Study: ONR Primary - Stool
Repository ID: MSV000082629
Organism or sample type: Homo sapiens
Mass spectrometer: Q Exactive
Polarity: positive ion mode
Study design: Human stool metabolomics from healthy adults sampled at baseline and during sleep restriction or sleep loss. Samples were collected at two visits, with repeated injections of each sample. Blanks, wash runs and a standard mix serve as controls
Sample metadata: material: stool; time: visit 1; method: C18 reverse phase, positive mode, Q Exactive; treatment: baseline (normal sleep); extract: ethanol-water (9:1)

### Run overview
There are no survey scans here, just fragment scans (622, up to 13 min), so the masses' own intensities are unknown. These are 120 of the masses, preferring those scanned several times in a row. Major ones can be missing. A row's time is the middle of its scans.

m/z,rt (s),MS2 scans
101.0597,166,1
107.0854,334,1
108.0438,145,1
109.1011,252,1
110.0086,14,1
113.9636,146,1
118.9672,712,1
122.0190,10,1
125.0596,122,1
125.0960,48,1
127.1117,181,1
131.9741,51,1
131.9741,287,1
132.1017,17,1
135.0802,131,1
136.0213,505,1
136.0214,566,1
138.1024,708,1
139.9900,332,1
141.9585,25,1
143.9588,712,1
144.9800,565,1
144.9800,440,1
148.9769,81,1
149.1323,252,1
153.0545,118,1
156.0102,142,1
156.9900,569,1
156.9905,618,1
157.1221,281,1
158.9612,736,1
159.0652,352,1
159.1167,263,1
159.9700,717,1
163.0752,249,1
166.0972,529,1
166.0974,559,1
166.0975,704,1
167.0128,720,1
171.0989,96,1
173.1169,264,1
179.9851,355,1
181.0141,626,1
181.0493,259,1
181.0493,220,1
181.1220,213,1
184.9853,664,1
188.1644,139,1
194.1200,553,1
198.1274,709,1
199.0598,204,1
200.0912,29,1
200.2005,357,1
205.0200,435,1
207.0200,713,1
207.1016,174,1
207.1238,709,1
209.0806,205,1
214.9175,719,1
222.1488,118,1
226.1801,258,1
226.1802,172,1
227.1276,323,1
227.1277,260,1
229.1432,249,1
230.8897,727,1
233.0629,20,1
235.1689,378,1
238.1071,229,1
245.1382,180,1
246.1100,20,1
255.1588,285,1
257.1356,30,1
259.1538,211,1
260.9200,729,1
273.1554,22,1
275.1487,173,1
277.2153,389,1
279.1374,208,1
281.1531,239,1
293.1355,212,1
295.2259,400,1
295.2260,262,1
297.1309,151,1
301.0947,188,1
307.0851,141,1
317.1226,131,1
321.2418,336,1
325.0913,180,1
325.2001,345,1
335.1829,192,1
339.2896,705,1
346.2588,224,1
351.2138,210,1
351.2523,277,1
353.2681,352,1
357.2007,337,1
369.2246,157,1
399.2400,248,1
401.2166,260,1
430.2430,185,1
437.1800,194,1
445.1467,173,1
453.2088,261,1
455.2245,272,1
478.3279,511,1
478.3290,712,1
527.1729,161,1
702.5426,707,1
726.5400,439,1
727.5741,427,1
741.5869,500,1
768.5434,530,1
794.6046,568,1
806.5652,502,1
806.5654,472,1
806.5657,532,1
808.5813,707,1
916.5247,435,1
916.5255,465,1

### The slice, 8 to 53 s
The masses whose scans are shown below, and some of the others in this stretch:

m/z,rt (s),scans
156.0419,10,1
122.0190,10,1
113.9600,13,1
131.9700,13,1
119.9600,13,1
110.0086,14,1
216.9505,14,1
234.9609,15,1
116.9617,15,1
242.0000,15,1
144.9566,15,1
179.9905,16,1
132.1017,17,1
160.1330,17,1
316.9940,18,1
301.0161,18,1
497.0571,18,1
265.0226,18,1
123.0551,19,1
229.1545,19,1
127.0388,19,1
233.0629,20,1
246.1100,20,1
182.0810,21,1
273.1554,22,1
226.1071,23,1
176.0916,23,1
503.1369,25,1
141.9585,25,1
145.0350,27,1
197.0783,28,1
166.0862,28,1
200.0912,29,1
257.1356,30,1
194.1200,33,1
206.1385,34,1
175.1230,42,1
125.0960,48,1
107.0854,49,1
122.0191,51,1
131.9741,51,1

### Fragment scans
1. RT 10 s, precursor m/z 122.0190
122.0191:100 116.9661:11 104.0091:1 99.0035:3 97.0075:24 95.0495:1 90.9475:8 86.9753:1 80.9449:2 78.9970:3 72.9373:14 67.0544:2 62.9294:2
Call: Reads as magnesium adduct ion (MgC3H7O2Na+). This scan alone may not settle the call.

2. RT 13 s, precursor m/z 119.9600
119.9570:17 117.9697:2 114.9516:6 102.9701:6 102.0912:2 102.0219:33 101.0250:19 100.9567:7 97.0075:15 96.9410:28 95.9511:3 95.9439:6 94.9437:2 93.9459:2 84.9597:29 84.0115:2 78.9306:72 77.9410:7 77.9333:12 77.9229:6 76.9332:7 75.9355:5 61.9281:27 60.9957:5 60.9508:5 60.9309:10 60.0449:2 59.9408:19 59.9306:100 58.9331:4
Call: Reads as inorganic or metal-containing ion.

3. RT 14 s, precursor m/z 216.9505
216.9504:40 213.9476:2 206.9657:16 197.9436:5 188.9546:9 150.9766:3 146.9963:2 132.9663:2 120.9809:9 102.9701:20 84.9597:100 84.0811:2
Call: Reads as inorganic or metal-containing ion.

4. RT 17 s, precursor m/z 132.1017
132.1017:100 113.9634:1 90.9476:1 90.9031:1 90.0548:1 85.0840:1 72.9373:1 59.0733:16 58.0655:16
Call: Ion formula C6H14NO2+; adduct and structure open.
Fragment ions: m/z 132.1017 C6H14NO2+ (precursor) | m/z 90.0548 C3H8NO2+ | m/z 58.0655 C3H8N+
Chance of each structure: Alanine betaine, CC(C(=O)[O-])[N+](C)(C)C as [M+H]+: 0.37 | Beta-alanine betaine, C[N+](C)(C)CCC(=O)[O-] as [M+H]+: 0.05 | (3-hydroxy-2-oxopropyl)-trimethylazanium, C[N+](C)(C)CC(=O)CO as [M]+: 0.05 | (1-hydroxy-2-oxopropyl)-trimethylazanium, CC(=O)C(O)[N+](C)(C)C as [M]+: 0.04 | not listed: 0.49

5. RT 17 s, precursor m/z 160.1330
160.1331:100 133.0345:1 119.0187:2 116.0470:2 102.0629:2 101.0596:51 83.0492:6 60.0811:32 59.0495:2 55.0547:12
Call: Ion formula C8H18NO2+; adduct and structure open.
Fragment ions: m/z 160.1331 C8H18NO2+ (precursor) | m/z 101.0596 C5H9O2+ | m/z 83.0492 C5H7O+ | m/z 60.0811 C3H10N+ | m/z 59.0495 C3H7O+ | m/z 55.0547 C4H7+

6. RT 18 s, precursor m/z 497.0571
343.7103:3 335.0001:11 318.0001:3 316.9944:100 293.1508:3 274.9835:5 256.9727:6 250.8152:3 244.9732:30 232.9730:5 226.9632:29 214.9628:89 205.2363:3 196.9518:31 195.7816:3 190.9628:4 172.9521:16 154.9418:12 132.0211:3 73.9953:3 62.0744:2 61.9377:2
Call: Reads as inorganic or metal-containing ion.

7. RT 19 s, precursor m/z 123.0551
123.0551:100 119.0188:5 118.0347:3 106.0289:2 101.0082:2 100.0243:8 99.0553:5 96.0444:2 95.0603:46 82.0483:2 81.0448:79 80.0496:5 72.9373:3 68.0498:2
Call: Ion formula C6H7N2O+; adduct and structure open. Likely class: Azoles.
Fragment ions: m/z 123.0551 C6H7N2O+ (precursor) | m/z 95.0603 C5H7N2+ | m/z 81.0448 C4H5N2+ | m/z 80.0496 C5H6N+

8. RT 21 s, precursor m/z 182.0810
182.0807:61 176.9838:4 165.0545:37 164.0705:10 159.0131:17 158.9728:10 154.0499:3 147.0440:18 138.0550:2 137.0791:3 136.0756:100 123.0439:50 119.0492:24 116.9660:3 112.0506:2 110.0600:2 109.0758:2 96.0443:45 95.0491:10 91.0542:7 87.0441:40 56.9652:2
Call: Ion formula C9H12NO3+; adduct and structure open.
Fragment ions: m/z 182.0807 C9H12NO3+ (precursor) | m/z 165.0545 C9H9O3+ | m/z 164.0705 C9H10NO2+ | m/z 147.0440 C9H7O2+ | m/z 136.0756 C8H10NO+ | m/z 123.0439 C7H7O2+ | m/z 119.0492 C8H7O+ | m/z 96.0443 C5H6NO+ | m/z 95.0491 C6H7O+ | m/z 91.0542 C7H7+ | m/z 87.0441 C4H7O2+

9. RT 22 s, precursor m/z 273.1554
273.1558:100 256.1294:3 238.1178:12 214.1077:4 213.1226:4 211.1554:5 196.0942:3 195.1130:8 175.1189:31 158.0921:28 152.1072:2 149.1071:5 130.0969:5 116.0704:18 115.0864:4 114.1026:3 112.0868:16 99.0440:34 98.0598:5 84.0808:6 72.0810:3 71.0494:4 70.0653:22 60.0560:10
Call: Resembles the [M+H]+ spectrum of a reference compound (CCCC=CC(=O)NC(CCCNC(=N)N)C(=O)O, m/z 271.1765); the precursor differs by +O -CH2. 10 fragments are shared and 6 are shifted. Formula C11H20N4O4, [M+H]+. The link is tentative.
Fragment ions: m/z 273.1558 C11H21N4O4+ (precursor) | m/z 256.1294 C11H18N3O4+ | m/z 214.1077 C10H16NO4+ | m/z 213.1226 C10H17N2O3+ | m/z 195.1130 C10H15N2O2+ | m/z 175.1189 C6H15N4O2+ | m/z 158.0921 C6H12N3O2+ | m/z 130.0969 C5H12N3O+ | m/z 116.0704 C5H10NO2+ | m/z 115.0864 C5H11N2O+ | m/z 114.1026 C5H12N3+ | m/z 112.0868 C5H10N3+ | m/z 99.0440 C5H7O2+ | m/z 84.0808 C5H10N+ | m/z 72.0810 C4H10N+ | m/z 71.0494 C4H7O+ | m/z 70.0653 C4H8N+

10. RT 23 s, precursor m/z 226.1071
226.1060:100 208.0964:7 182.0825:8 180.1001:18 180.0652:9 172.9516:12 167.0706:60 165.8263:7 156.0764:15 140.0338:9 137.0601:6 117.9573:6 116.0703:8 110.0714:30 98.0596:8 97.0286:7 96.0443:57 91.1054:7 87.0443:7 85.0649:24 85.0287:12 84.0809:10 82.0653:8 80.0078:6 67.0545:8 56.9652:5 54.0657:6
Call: Ion formula C11H16NO4+; adduct and structure open.
Fragment ions: m/z 226.1060 C11H16NO4+ (precursor) | m/z 208.0964 C11H14NO3+ | m/z 180.0652 C9H10NO3+ | m/z 167.0706 C9H11O3+ | m/z 140.0338 C6H6NO3+ | m/z 137.0601 C8H9O2+ | m/z 116.0703 C5H10NO2+ | m/z 98.0596 C5H8NO+ | m/z 97.0286 C5H5O2+ | m/z 96.0443 C5H6NO+ | m/z 87.0443 C4H7O2+ | m/z 85.0649 C5H9O+ | m/z 85.0287 C4H5O2+ | m/z 84.0809 C5H10N+ | m/z 82.0653 C5H8N+ | m/z 67.0545 C5H7+

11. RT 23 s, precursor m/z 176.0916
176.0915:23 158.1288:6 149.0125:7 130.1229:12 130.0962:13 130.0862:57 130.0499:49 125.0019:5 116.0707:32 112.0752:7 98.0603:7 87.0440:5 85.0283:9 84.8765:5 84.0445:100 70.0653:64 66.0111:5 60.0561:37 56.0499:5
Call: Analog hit: Glutamic acid gamma methyl ester | COC(=O)CCC(N)C(=O)O | [M+H]+ | delta +14.0157 | +CH2. (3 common, 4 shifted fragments) Formula C7H13NO4, [M+H]+. Treat the relationship as a lead only.
Fragment ions: m/z 176.0915 C7H14NO4+ (precursor) | m/z 130.0862 C6H12NO2+ | m/z 130.0499 C5H8NO3+ | m/z 116.0707 C5H10NO2+ | m/z 112.0752 C6H10NO+ | m/z 98.0603 C5H8NO+ | m/z 85.0283 C4H5O2+ | m/z 84.0445 C4H6NO+ | m/z 70.0653 C4H8N+ | m/z 56.0499 C3H6N+

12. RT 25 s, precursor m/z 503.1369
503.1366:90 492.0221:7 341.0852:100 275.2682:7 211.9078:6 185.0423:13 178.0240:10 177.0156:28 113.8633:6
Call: C19H28NaO14+; most likely C19H28O14 as [M+Na]+. No structure assigned.
Fragment ions: m/z 503.1366 C19H28NaO14+ (precursor) | m/z 341.0852 C13H18NaO9+ | m/z 185.0423 C6H10NaO5+ | m/z 178.0240 C7H7NaO4+• | m/z 177.0156 C7H6NaO4+
Chance of each structure for C19H28O14 [M+Na]+: COc1cc(O)cc(OC2OC(CO)C(O)C(O)C2O)c1OC1OC(CO)C(O)C(O)C1O (in silico): 0.11 | COc1c(OC2OC(CO)C(O)C(O)C2O)ccc(OC2OC(CO)C(O)C(O)C2O)c1O (in silico): 0.04 | COc1cc(OC2OC(CO)C(O)C(O)C2O)cc(O)c1OC1OC(CO)C(O)C(O)C1O (in silico): 0.04 | not listed: 0.81

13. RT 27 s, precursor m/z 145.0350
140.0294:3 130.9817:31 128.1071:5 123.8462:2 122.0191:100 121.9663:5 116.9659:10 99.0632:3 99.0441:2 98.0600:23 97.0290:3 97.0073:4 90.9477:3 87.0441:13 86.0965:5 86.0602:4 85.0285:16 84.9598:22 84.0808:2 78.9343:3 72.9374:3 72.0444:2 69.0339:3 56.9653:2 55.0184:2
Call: Fragments with one fitting formula: 87.0441 C4H7O2+.

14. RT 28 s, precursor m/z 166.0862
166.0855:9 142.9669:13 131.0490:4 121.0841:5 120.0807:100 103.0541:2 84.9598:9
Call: Ion formula C9H12NO2+; adduct and structure open. Likely class: Carboxylic acids and derivatives.
Fragment ions: m/z 166.0855 C9H12NO2+ (precursor) | m/z 120.0807 C8H10N+

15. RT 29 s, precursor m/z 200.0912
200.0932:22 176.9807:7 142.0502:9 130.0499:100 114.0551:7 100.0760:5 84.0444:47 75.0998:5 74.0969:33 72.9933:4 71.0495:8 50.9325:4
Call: Ion formula C9H14NO4+; adduct and structure open. Likely class: Carboxylic acids and derivatives.
Fragment ions: m/z 200.0932 C9H14NO4+ (precursor) | m/z 142.0502 C6H8NO3+ | m/z 130.0499 C5H8NO3+ | m/z 114.0551 C5H8NO2+ | m/z 100.0760 C5H10NO+ | m/z 84.0444 C4H6NO+ | m/z 71.0495 C4H7O+
Chance of each structure for C9H13NO4 [M+H]+: 5-oxo-1-(3-oxobutyl)pyrrolidine-2-carboxylic acid, CC(=O)CCN1C(=O)CCC1C(=O)O: 0.45 | 1-butanoyl-5-oxopyrrolidine-2-carboxylic acid, CCCC(=O)N1C(=O)CCC1C(=O)O: 0.06 | 1-(2-methylpropanoyl)-5-oxopyrrolidine-2-carboxylic acid, CC(C)C(=O)N1C(=O)CCC1C(=O)O: 0.05 | 3-methyl-4-(3-oxobutyl)morpholine-2,5-dione, CC(=O)CCN1C(=O)COC(=O)C1C: 0.04 | O=C1CCC(C(=O)OCC=CCO)N1 (in silico): 0.03 | not listed: 0.37

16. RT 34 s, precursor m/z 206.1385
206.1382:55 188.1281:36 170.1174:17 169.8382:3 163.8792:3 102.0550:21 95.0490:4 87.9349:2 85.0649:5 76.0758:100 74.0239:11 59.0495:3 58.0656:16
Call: C9H19NO4, seen as [M+H]+. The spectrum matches Dexpanthenol, CC(C)(CO)C(O)C(=O)NCCCO (MSI level 2). Stereochemistry is not determined.
Fragment ions: m/z 206.1382 C9H20NO4+ (precursor) | m/z 188.1281 C9H18NO3+ | m/z 170.1174 C9H16NO2+ | m/z 102.0550 C4H8NO2+ from *C(=O)NCCCO | m/z 95.0490 C6H7O+ | m/z 85.0649 C5H9O+ | m/z 76.0758 C3H10NO+ | m/z 74.0239 C2H4NO2+ | m/z 59.0495 C3H7O+ | m/z 58.0656 C3H8N+

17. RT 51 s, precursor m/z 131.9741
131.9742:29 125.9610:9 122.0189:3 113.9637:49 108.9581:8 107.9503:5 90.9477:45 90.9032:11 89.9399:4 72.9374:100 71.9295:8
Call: Reads as inorganic or metal-containing ion.

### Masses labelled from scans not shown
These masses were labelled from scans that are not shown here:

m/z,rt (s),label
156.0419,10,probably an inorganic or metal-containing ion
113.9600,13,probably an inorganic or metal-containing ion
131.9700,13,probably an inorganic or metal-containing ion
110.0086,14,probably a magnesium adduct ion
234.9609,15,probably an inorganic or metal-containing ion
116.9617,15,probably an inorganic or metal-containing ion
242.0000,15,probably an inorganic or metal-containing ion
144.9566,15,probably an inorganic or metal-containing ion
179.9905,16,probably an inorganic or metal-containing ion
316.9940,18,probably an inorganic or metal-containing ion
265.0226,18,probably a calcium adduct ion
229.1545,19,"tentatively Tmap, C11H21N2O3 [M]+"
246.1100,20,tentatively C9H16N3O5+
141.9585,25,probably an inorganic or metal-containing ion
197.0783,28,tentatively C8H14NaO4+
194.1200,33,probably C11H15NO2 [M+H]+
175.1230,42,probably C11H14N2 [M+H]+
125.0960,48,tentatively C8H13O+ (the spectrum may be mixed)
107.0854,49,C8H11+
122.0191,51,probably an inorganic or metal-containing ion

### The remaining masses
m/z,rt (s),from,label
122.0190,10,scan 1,probably a magnesium adduct ion
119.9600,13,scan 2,probably an inorganic or metal-containing ion
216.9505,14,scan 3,probably an inorganic or metal-containing ion
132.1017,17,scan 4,C6H14NO2+
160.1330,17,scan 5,C8H18NO2+
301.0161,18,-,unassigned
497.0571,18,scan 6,probably an inorganic or metal-containing ion
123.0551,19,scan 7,C6H7N2O+
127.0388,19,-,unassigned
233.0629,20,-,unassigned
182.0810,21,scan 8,C9H12NO3+
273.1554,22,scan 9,probably C11H20N4O4 [M+H]+
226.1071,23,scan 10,C11H16NO4+
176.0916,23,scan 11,probably C7H13NO4 [M+H]+
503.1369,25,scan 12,probably C19H28O14 [M+Na]+
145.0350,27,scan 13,unassigned
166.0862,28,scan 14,C9H12NO2+
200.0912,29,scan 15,C9H14NO4+
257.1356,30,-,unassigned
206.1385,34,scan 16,"putatively Dexpanthenol, C9H19NO4 [M+H]+"
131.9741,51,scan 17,probably an inorganic or metal-containing ion